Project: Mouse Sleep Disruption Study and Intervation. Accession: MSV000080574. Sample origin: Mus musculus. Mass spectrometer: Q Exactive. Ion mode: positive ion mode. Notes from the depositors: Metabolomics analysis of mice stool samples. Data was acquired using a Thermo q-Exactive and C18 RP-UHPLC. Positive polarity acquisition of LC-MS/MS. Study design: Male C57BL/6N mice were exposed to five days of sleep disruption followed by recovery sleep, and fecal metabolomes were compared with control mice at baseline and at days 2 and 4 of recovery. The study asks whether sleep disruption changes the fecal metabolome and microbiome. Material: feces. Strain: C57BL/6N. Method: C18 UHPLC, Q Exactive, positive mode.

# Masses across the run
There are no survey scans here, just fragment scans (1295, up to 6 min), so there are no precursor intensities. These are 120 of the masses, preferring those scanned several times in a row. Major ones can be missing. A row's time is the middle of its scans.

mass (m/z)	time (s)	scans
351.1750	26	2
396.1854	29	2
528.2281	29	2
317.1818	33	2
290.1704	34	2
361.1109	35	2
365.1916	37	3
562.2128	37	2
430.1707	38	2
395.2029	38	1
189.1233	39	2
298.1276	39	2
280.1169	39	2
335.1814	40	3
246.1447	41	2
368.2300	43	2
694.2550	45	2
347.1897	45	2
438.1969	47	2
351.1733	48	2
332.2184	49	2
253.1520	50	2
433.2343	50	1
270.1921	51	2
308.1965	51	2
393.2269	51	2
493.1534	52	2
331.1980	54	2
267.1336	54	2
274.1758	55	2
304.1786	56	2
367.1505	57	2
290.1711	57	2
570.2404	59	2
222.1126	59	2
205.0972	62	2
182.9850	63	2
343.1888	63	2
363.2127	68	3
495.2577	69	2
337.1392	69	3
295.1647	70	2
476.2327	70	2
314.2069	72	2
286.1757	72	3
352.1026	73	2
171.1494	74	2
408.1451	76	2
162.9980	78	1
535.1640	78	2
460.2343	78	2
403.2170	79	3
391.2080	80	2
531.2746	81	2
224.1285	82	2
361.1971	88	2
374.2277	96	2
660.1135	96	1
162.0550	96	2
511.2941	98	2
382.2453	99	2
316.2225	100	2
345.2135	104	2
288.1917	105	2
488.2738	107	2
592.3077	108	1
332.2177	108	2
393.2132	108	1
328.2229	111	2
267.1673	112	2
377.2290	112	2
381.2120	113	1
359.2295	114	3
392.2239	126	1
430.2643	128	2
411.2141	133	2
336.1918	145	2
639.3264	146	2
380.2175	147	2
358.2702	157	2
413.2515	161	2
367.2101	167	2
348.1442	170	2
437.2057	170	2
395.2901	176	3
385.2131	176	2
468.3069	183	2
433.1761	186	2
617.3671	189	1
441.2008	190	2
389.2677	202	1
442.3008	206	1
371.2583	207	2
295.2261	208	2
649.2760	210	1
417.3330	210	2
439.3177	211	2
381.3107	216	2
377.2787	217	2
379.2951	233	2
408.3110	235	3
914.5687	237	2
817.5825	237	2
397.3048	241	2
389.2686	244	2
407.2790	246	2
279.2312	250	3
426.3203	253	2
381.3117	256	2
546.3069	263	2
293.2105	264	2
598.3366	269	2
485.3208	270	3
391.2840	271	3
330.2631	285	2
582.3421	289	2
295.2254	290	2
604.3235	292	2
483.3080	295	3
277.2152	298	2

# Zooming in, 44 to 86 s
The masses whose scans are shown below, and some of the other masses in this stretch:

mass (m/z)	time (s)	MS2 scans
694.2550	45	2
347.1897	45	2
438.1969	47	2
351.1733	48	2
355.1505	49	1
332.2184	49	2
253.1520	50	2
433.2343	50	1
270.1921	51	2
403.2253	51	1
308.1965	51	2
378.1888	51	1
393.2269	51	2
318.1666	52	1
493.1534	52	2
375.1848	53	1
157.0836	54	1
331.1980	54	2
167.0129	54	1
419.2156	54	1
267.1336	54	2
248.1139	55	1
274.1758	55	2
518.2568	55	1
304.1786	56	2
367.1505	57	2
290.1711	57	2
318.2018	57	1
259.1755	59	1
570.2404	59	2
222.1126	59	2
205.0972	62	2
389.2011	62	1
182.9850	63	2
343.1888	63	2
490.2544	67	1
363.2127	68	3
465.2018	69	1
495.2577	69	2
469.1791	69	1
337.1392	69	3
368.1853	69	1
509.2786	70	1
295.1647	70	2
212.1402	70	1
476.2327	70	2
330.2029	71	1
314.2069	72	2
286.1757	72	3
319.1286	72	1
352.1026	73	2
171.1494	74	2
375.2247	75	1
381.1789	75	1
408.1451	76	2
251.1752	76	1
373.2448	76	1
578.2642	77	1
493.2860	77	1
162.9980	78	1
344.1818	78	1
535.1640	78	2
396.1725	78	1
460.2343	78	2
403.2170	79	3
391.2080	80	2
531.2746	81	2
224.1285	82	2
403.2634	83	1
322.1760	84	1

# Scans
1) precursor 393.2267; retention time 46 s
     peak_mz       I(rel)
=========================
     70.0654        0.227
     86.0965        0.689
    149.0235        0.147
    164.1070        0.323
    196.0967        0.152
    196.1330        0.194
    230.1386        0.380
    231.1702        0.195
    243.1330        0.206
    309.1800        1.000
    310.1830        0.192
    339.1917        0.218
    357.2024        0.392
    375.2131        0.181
Fragments with one fitting formula: 86.0965 C5H12N+, 70.0654 C4H8N+. Possible markers: 86.0965 (leucine or isoleucine immonium), 70.0654 (proline immonium). No confident formula. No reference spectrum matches.

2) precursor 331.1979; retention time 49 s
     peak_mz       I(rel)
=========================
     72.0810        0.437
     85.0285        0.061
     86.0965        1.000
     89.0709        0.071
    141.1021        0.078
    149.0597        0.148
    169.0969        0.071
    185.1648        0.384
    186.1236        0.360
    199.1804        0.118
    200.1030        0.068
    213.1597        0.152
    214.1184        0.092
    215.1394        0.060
Tentatively Asn-Val-Val, CC(C)C(NC(=O)C(NC(=O)C(N)CC(N)=O)C(C)C)C(=O)O or a related isomer (C14H26N4O5, [M+H]+). Likely class: Polypeptides.
Peak assignments:
  m/z 215.1394 C10H19N2O3+
  m/z 214.1184 C9H16N3O3+
  m/z 213.1597 C11H21N2O2+
  m/z 200.1030 C8H14N3O3+
  m/z 199.1804 C11H23N2O+
  m/z 186.1236 C8H16N3O2+
  m/z 185.1648 C10H21N2O+
  m/z 169.0969 C8H13N2O2+
  m/z 149.0597 C9H9O2+
  m/z 141.1021 C7H13N2O+
  m/z 89.0709 C3H9N2O+
  m/z 86.0965 C5H12N+
  m/z 85.0285 C4H5O2+
  m/z 72.0810 C4H10N+
Ranked candidates for C14H26N4O5 [M+H]+:
  Asn-Val-Val, CC(C)C(NC(=O)C(NC(=O)C(N)CC(N)=O)C(C)C)C(=O)O, p=37%
  something else, p=63%

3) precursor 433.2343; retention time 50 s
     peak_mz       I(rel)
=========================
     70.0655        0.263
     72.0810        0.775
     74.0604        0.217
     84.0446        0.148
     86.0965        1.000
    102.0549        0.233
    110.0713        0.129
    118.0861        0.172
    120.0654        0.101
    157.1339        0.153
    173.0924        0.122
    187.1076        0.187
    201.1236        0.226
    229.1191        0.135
Ion formula probably C20H37N2O6S+. This spectrum alone may not be enough to confirm it.
Peak assignments:
  m/z 229.1191 C10H17N2O4+
  m/z 201.1236 C9H17N2O3+
  m/z 187.1076 C8H15N2O3+
  m/z 173.0924 C7H13N2O3+
  m/z 157.1339 C8H17N2O+
  m/z 118.0861 C5H12NO2+
  m/z 102.0549 C4H8NO2+
  m/z 86.0965 C5H12N+
  m/z 84.0446 C4H6NO+
  m/z 74.0604 C3H8NO+
  m/z 72.0810 C4H10N+
  m/z 70.0655 C4H8N+

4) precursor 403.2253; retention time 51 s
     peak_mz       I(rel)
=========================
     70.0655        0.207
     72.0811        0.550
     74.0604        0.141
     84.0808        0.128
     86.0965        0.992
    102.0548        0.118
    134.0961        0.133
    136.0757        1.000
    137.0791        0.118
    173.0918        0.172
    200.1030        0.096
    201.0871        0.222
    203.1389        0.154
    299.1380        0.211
Fragments with one fitting formula: 173.0918 C7H13N2O3+, 134.0961 C9H12N+, 102.0548 C4H8NO2+, 86.0965 C5H12N+, 84.0808 C5H10N+, 74.0604 C3H8NO+, 72.0811 C4H10N+, 70.0655 C4H8N+. Possible markers: 86.0965 (leucine or isoleucine immonium), 70.0655 (proline immonium). No confident formula. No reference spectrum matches.

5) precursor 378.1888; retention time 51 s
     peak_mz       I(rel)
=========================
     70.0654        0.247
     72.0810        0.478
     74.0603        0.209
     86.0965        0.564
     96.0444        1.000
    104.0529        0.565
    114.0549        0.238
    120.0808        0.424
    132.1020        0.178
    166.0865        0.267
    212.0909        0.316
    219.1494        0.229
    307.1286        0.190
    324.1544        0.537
Fragments with one fitting formula: 114.0549 C5H8NO2+, 86.0965 C5H12N+, 74.0603 C3H8NO+, 72.0810 C4H10N+, 70.0654 C4H8N+. Possible markers: 86.0965 (leucine or isoleucine immonium), 70.0654 (proline immonium). No confident formula. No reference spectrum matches.

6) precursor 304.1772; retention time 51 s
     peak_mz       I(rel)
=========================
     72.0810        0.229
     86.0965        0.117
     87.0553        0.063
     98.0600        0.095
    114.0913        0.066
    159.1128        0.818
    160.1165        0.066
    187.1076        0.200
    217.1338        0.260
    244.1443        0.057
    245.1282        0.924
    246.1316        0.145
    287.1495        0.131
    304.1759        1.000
[M+H]+ of C15H21N5O2; probably N=C(N)NCCCC1NC(=O)C(Cc2ccccc2)NC1=O or a near isomer. Likely class: Carboxylic acids and derivatives.
Peak assignments:
  m/z 304.1759 C15H22N5O2+ precursor
  m/z 287.1495 C15H19N4O2+
  m/z 245.1282 C14H17N2O2+
  m/z 244.1443 C14H18N3O+
  m/z 217.1338 C13H17N2O+
  m/z 159.1128 C7H15N2O2+
  m/z 114.0913 C6H12NO+
  m/z 98.0600 C5H8NO+
  m/z 87.0553 C3H7N2O+
  m/z 86.0965 C5H12N+
  m/z 72.0810 C4H10N+

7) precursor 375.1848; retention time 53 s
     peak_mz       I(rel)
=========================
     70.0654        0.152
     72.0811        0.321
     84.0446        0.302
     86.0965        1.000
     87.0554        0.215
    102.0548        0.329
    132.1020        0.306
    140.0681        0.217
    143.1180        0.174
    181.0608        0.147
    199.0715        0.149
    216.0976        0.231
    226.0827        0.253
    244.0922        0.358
Tentatively Asn-Glu-Ile, CCC(C)C(NC(=O)C(CCC(=O)O)NC(=O)C(N)CC(N)=O)C(=O)O or a related isomer (C15H26N4O7, [M+H]+).
Peak assignments:
  m/z 244.0922 C9H14N3O5+
  m/z 226.0827 C9H12N3O4+
  m/z 216.0976 C8H14N3O4+
  m/z 199.0715 C8H11N2O4+
  m/z 181.0608 C8H9N2O3+
  m/z 143.1180 C7H15N2O+
  m/z 132.1020 C6H14NO2+
  m/z 102.0548 C4H8NO2+
  m/z 87.0554 C3H7N2O+
  m/z 86.0965 C5H12N+
  m/z 84.0446 C4H6NO+
  m/z 72.0811 C4H10N+
  m/z 70.0654 C4H8N+
Ranked candidates for C15H26N4O7 [M+H]+:
  Asn-Glu-Ile, CCC(C)C(NC(=O)C(CCC(=O)O)NC(=O)C(N)CC(N)=O)C(=O)O, p=34%
  Asn-Glu-Leu, CC(C)CC(NC(=O)C(CCC(=O)O)NC(=O)C(N)CC(N)=O)C(=O)O, p=3%
  something else, p=63%

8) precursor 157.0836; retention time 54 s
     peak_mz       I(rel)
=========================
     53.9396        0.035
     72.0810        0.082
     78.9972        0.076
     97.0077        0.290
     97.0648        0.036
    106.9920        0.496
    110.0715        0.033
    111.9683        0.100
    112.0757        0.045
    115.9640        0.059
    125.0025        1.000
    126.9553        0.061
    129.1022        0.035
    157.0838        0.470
Ion formula probably C6H14NaO3+. This scan alone may not settle the call. Some main peaks are unassigned, so the spectrum may be mixed.

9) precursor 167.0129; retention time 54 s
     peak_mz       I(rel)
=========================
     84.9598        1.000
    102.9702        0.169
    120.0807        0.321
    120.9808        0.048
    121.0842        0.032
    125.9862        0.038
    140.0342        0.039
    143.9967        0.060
Probably not a sample metabolite as such: calcium adduct ion, CaC5H7N2O2+.

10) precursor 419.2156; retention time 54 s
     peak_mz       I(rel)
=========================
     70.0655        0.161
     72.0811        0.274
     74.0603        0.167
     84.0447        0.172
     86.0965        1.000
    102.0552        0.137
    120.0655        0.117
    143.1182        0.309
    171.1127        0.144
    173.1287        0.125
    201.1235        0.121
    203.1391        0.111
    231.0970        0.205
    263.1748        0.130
Ion C17H31N4O8+, likely [M+H]+ of C17H30N4O8; structure open. This scan alone may not settle the call.
Peak assignments:
  m/z 263.1748 C15H23N2O2+
  m/z 231.0970 C9H15N2O5+
  m/z 203.1391 C9H19N2O3+
  m/z 201.1235 C9H17N2O3+
  m/z 173.1287 C8H17N2O2+
  m/z 171.1127 C8H15N2O2+
  m/z 143.1182 C7H15N2O+
  m/z 102.0552 C4H8NO2+
  m/z 86.0965 C5H12N+
  m/z 84.0447 C4H6NO+
  m/z 74.0603 C3H8NO+
  m/z 72.0811 C4H10N+
  m/z 70.0655 C4H8N+

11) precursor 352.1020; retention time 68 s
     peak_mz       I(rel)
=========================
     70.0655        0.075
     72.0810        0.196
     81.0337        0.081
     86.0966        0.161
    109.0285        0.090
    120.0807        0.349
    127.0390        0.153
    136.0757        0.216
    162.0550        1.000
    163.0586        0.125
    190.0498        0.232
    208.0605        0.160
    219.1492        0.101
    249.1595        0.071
The ion is C16H18NO8+.
Peak assignments:
  m/z 208.0605 C10H10NO4+
  m/z 190.0498 C10H8NO3+
  m/z 162.0550 C9H8NO2+
  m/z 136.0757 C8H10NO+
  m/z 127.0390 C6H7O3+
  m/z 109.0285 C6H5O2+
  m/z 86.0966 C5H12N+
  m/z 81.0337 C5H5O+
  m/z 72.0810 C4H10N+
  m/z 70.0655 C4H8N+

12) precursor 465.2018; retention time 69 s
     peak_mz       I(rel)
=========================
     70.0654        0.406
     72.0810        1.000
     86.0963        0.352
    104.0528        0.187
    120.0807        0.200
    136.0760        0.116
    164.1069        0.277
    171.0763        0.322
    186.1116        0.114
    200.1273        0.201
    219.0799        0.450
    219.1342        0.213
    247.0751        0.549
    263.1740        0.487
Ion C18H33N4O8S+, likely [M+H]+ of C18H32N4O8S; structure open.
Peak assignments:
  m/z 263.1740 C15H23N2O2+
  m/z 219.1342 C9H19N2O4+
  m/z 200.1273 C10H18NO3+
  m/z 186.1116 C9H16NO3+
  m/z 171.0763 C7H11N2O3+
  m/z 164.1069 C10H14NO+
  m/z 136.0760 C8H10NO+
  m/z 104.0528 C4H10NS+
  m/z 86.0963 C5H12N+
  m/z 72.0810 C4H10N+
  m/z 70.0654 C4H8N+
Ranked candidates for C18H32N4O8S [M+H]+:
  CSCCC(NC(=O)C(N)CC(=O)O)C(=O)NC(C(=O)NC(C(=O)O)C(C)O)C(C)C (in silico), p=15%
  something else, p=85%

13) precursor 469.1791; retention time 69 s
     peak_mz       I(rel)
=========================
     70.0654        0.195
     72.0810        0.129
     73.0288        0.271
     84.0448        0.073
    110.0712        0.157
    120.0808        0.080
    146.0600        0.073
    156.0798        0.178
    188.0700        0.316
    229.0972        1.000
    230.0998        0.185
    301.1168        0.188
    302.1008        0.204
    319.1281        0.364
Ion C21H29N2O10+, likely [M+H]+ of C21H28N2O10; structure open.
Peak assignments:
  m/z 319.1281 C16H19N2O5+
  m/z 302.1008 C16H16NO5+
  m/z 301.1168 C16H17N2O4+
  m/z 229.0972 C13H13N2O2+
  m/z 188.0700 C11H10NO2+
  m/z 156.0798 C11H10N+
  m/z 146.0600 C9H8NO+
  m/z 84.0448 C4H6NO+
  m/z 73.0288 C3H5O2+
  m/z 72.0810 C4H10N+
  m/z 70.0654 C4H8N+

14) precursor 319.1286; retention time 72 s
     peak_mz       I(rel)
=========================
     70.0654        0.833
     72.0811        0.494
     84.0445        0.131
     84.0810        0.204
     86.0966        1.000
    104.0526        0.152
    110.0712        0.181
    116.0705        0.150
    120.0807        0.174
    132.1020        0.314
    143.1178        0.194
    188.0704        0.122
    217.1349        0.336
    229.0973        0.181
The ion is C16H19N2O5+. Another ion of the same compound would help confirm this.
Peak assignments:
  m/z 229.0973 C13H13N2O2+
  m/z 188.0704 C11H10NO2+
  m/z 132.1020 C6H14NO2+
  m/z 116.0705 C5H10NO2+
  m/z 86.0966 C5H12N+
  m/z 84.0810 C5H10N+
  m/z 84.0445 C4H6NO+
  m/z 72.0811 C4H10N+
  m/z 70.0654 C4H8N+

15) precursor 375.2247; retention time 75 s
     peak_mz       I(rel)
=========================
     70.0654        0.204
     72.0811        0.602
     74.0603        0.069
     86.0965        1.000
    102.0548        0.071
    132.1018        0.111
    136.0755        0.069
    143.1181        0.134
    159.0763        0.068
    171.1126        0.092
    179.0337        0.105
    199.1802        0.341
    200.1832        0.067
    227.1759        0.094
Ion formula probably C16H31N4O6+. This scan alone may not settle the call.
Peak assignments:
  m/z 227.1759 C12H23N2O2+
  m/z 199.1802 C11H23N2O+
  m/z 179.0337 C9H7O4+
  m/z 171.1126 C8H15N2O2+
  m/z 159.0763 C6H11N2O3+
  m/z 143.1181 C7H15N2O+
  m/z 136.0755 C8H10NO+
  m/z 132.1018 C6H14NO2+
  m/z 102.0548 C4H8NO2+
  m/z 86.0965 C5H12N+
  m/z 74.0603 C3H8NO+
  m/z 72.0811 C4H10N+
  m/z 70.0654 C4H8N+

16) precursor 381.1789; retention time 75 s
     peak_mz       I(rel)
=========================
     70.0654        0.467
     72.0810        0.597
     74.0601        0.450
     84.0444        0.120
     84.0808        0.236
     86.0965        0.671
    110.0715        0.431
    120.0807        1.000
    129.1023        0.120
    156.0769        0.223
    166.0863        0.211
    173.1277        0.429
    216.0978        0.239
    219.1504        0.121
Tentatively Asn-Thr-Phe, CC(O)C(NC(=O)C(N)CC(N)=O)C(=O)NC(Cc1ccccc1)C(=O)O or a related isomer (C17H24N4O6, [M+H]+). This scan alone may not settle the call.
Peak assignments:
  m/z 219.1504 C13H19N2O+
  m/z 216.0978 C8H14N3O4+
  m/z 173.1277 C8H17N2O2+
  m/z 166.0863 C9H12NO2+
  m/z 156.0769 C6H10N3O2+
  m/z 129.1023 C6H13N2O+
  m/z 110.0715 C5H8N3+
  m/z 86.0965 C5H12N+
  m/z 84.0808 C5H10N+
  m/z 84.0444 C4H6NO+
  m/z 74.0601 C3H8NO+
  m/z 72.0810 C4H10N+
  m/z 70.0654 C4H8N+

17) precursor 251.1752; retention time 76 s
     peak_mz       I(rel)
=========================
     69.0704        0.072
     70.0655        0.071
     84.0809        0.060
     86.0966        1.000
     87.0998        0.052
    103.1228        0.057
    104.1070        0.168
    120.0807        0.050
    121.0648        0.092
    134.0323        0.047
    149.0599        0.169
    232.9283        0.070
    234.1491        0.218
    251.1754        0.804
Ion C14H23N2O2+, likely [M+H]+ of C14H22N2O2; structure open.
Peak assignments:
  m/z 251.1754 C14H23N2O2+ precursor
  m/z 234.1491 C14H20NO2+
  m/z 149.0599 C9H9O2+
  m/z 121.0648 C8H9O+
  m/z 104.1070 C5H14NO+
  m/z 103.1228 C5H15N2+
  m/z 86.0966 C5H12N+
  m/z 84.0809 C5H10N+
  m/z 70.0655 C4H8N+
  m/z 69.0704 C5H9+
Ranked candidates for C14H22N2O2 [M+H]+:
  NCCCCCNC(=O)CCc1ccccc1O (in silico), p=6%
  NCCCCCNC(=O)CCc1ccc(O)cc1 (in silico), p=5%
  something else, p=89%

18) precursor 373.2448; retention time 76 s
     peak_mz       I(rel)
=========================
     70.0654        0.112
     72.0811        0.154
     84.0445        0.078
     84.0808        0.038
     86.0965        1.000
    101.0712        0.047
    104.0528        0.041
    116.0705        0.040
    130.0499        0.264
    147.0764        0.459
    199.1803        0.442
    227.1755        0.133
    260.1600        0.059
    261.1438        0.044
Tentatively Ile-Ile-Gln, CCC(C)C(N)C(=O)NC(C(=O)NC(CCC(N)=O)C(=O)O)C(C)CC or a related isomer (C17H32N4O5, [M+H]+). Likely class: Polypeptides.
Peak assignments:
  m/z 261.1438 C11H21N2O5+
  m/z 260.1600 C11H22N3O4+
  m/z 227.1755 C12H23N2O2+
  m/z 199.1803 C11H23N2O+
  m/z 147.0764 C5H11N2O3+
  m/z 130.0499 C5H8NO3+
  m/z 101.0712 C4H9N2O+
  m/z 86.0965 C5H12N+
  m/z 84.0445 C4H6NO+
  m/z 72.0811 C4H10N+
  m/z 70.0654 C4H8N+
Ranked candidates for C17H32N4O5 [M+H]+:
  Ile-Ile-Gln, CCC(C)C(N)C(=O)NC(C(=O)NC(CCC(N)=O)C(=O)O)C(C)CC, p=12%
  Ile-Leu-Gln, CCC(C)C(N)C(=O)NC(CC(C)C)C(=O)NC(CCC(N)=O)C(=O)O, p=4%
  Leu-Leu-Gln, CC(C)CC(N)C(=O)NC(CC(C)C)C(=O)NC(CCC(N)=O)C(=O)O, p=3%
  something else, p=81%

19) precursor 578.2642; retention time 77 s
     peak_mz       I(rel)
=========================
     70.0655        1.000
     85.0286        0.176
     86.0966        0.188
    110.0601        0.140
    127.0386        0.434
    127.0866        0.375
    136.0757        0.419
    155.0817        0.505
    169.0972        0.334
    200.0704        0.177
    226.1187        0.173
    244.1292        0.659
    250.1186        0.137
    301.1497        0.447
Fragments with one fitting formula: 86.0966 C5H12N+, 85.0286 C4H5O2+, 70.0655 C4H8N+. Possible markers: 86.0966 (leucine or isoleucine immonium), 70.0655 (proline immonium). No confident formula. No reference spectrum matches.

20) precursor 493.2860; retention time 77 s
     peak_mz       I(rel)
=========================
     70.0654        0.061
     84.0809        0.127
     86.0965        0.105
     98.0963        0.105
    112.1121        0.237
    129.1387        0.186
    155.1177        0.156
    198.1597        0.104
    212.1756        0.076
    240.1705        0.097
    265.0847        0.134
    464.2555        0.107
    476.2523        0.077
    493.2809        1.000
Fragments with one fitting formula: 129.1387 C7H17N2+, 112.1121 C7H14N+, 98.0963 C6H12N+, 86.0965 C5H12N+, 84.0809 C5H10N+, 70.0654 C4H8N+. Possible markers: 86.0965 (leucine or isoleucine immonium), 84.0809 (lysine or pipecolate immonium), 70.0654 (proline immonium). No confident formula. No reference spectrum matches.

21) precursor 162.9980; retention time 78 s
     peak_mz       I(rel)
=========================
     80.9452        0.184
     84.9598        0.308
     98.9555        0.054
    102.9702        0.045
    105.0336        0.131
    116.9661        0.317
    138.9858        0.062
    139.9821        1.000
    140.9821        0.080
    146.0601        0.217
Likely inorganic or metal-containing ion. This scan alone may not settle the call.

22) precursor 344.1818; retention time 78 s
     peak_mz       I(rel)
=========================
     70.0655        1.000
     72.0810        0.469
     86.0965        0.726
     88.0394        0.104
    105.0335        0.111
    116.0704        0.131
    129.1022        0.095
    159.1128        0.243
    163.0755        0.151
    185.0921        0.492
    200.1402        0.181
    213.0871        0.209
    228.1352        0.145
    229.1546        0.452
Tentatively Asp-Pro-Ile, CCC(C)C(NC(=O)C1CCCN1C(=O)C(N)CC(=O)O)C(=O)O or a related isomer (C15H25N3O6, [M+H]+).
Peak assignments:
  m/z 229.1546 C11H21N2O3+
  m/z 228.1352 C10H18N3O3+
  m/z 213.0871 C9H13N2O4+
  m/z 200.1402 C9H18N3O2+
  m/z 185.0921 C8H13N2O3+
  m/z 163.0755 C10H11O2+
  m/z 159.1128 C7H15N2O2+
  m/z 129.1022 C6H13N2O+
  m/z 116.0704 C5H10NO2+
  m/z 105.0335 C7H5O+
  m/z 88.0394 C3H6NO2+
  m/z 86.0965 C5H12N+
  m/z 72.0810 C4H10N+
  m/z 70.0655 C4H8N+
Ranked candidates for C15H25N3O6 [M+H]+:
  Asp-Pro-Ile, CCC(C)C(NC(=O)C1CCCN1C(=O)C(N)CC(=O)O)C(=O)O, p=24%
  Asp-Pro-Leu, CC(C)CC(NC(=O)C1CCCN1C(=O)C(N)CC(=O)O)C(=O)O, p=16%
  something else, p=60%

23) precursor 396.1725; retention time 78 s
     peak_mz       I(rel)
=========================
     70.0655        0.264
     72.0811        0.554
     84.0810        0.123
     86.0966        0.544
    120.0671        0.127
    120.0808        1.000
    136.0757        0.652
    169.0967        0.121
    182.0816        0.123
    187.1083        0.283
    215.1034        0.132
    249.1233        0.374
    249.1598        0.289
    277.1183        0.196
Fragments with one fitting formula: 86.0966 C5H12N+, 84.0810 C5H10N+, 72.0811 C4H10N+, 70.0655 C4H8N+. Possible markers: 86.0966 (leucine or isoleucine immonium), 70.0655 (proline immonium). No confident formula. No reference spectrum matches.

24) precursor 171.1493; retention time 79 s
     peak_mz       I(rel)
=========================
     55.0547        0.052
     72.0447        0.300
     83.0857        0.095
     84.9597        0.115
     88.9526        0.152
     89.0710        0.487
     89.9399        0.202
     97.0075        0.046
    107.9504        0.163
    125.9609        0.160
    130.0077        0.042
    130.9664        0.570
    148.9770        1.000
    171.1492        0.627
Ion formula probably C9H19N2O+. Some main peaks are unassigned, so the spectrum may be mixed.

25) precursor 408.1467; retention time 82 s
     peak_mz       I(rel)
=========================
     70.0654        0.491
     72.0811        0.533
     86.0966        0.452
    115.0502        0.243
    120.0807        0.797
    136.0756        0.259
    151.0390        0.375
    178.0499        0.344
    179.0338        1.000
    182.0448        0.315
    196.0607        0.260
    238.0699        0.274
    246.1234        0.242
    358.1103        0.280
Ion formula probably C16H26NO11+. This scan alone may not settle the call.
Peak assignments:
  m/z 196.0607 C9H10NO4+
  m/z 182.0448 C8H8NO4+
  m/z 179.0338 C9H7O4+
  m/z 178.0499 C9H8NO3+
  m/z 151.0390 C8H7O3+
  m/z 136.0756 C8H10NO+
  m/z 86.0966 C5H12N+
  m/z 72.0811 C4H10N+
  m/z 70.0654 C4H8N+

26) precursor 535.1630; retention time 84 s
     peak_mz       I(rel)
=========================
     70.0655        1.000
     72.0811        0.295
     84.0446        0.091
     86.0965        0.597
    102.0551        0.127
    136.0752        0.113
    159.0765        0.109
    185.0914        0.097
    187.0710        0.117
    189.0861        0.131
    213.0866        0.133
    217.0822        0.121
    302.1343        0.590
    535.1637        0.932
Fragments with one fitting formula: 102.0551 C4H8NO2+, 86.0965 C5H12N+, 84.0446 C4H6NO+, 72.0811 C4H10N+, 70.0655 C4H8N+. Possible markers: 86.0965 (leucine or isoleucine immonium), 70.0655 (proline immonium). Candidate ion formulas, none certain: C33H24N2NaO4+, score 0.22. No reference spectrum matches.

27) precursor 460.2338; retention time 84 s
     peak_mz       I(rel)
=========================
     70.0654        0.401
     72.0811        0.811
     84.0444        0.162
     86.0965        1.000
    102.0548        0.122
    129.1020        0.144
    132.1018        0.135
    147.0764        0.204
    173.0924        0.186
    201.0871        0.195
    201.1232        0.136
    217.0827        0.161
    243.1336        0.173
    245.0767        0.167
Fragments with one fitting formula: 147.0764 C5H11N2O3+, 102.0548 C4H8NO2+, 86.0965 C5H12N+, 84.0444 C4H6NO+, 72.0811 C4H10N+, 70.0654 C4H8N+. Possible markers: 86.0965 (leucine or isoleucine immonium), 84.0444 (glutamate or glutamine fragment), 70.0654 (proline immonium). No confident formula. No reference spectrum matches.

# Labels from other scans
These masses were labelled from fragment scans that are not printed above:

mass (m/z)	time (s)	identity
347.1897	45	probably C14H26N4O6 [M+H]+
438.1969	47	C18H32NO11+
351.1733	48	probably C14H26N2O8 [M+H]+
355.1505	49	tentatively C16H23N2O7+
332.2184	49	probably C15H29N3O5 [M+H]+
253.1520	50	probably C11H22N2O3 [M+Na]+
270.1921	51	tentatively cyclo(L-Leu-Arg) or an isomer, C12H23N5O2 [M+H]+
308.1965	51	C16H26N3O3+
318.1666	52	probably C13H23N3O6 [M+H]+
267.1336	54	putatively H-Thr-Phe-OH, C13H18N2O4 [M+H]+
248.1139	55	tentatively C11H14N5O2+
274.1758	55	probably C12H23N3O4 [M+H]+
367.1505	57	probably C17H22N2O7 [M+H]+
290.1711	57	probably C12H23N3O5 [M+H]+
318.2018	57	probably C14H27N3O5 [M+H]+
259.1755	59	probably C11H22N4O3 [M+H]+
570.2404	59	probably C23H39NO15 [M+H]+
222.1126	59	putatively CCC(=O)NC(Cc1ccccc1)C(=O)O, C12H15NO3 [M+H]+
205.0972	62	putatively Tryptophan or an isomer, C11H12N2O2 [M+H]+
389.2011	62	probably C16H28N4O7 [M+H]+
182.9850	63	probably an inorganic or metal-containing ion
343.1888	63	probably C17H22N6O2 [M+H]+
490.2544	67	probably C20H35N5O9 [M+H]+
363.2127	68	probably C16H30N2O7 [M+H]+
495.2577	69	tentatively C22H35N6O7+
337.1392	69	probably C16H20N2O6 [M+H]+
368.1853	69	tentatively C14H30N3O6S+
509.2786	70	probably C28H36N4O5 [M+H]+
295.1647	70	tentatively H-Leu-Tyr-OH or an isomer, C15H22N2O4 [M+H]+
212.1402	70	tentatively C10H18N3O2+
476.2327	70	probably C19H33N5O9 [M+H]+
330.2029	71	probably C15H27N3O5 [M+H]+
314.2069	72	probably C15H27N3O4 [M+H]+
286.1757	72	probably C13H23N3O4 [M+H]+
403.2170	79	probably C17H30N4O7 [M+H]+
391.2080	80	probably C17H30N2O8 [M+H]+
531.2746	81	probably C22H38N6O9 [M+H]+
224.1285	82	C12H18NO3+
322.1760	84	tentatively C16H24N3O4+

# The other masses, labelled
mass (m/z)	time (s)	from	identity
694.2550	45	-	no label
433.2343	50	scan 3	tentatively C20H37N2O6S+
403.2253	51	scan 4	no label
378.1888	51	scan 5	no label
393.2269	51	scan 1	no label
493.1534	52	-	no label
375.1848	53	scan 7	tentatively Asn-Glu-Ile or an isomer, C15H26N4O7 [M+H]+
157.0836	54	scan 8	tentatively C6H14NaO3+ (the spectrum may be mixed)
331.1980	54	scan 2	tentatively Asn-Val-Val or an isomer, C14H26N4O5 [M+H]+
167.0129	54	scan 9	probably a calcium adduct ion
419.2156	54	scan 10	probably C17H30N4O8 [M+H]+
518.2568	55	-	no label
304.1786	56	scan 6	likely N=C(N)NCCCC1NC(=O)C(Cc2ccccc2)NC1=O or an isomer, C15H21N5O2 [M+H]+
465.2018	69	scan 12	probably C18H32N4O8S [M+H]+
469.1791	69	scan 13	probably C21H28N2O10 [M+H]+
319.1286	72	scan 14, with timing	probably [M+H-H2O]+ of the molecule that gives 337.1392 (C16H20N2O6)
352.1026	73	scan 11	C16H18NO8+
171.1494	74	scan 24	tentatively C9H19N2O+ (the spectrum may be mixed)
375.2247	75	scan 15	tentatively C16H31N4O6+
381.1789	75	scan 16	tentatively Asn-Thr-Phe or an isomer, C17H24N4O6 [M+H]+
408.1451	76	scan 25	tentatively C16H26NO11+
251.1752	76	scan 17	probably C14H22N2O2 [M+H]+
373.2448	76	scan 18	tentatively Ile-Ile-Gln or an isomer, C17H32N4O5 [M+H]+
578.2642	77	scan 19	no label
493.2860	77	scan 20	no label
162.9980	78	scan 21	probably an inorganic or metal-containing ion
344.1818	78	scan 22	tentatively Asp-Pro-Ile or an isomer, C15H25N3O6 [M+H]+
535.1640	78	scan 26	no label
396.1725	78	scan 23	no label
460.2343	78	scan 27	no label
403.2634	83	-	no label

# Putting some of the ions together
- At 69 s, 2 masses probably come from one molecule, C16H20N2O6: 337.1392 [M+H]+ and 319.1286 [M+H-H2O]+.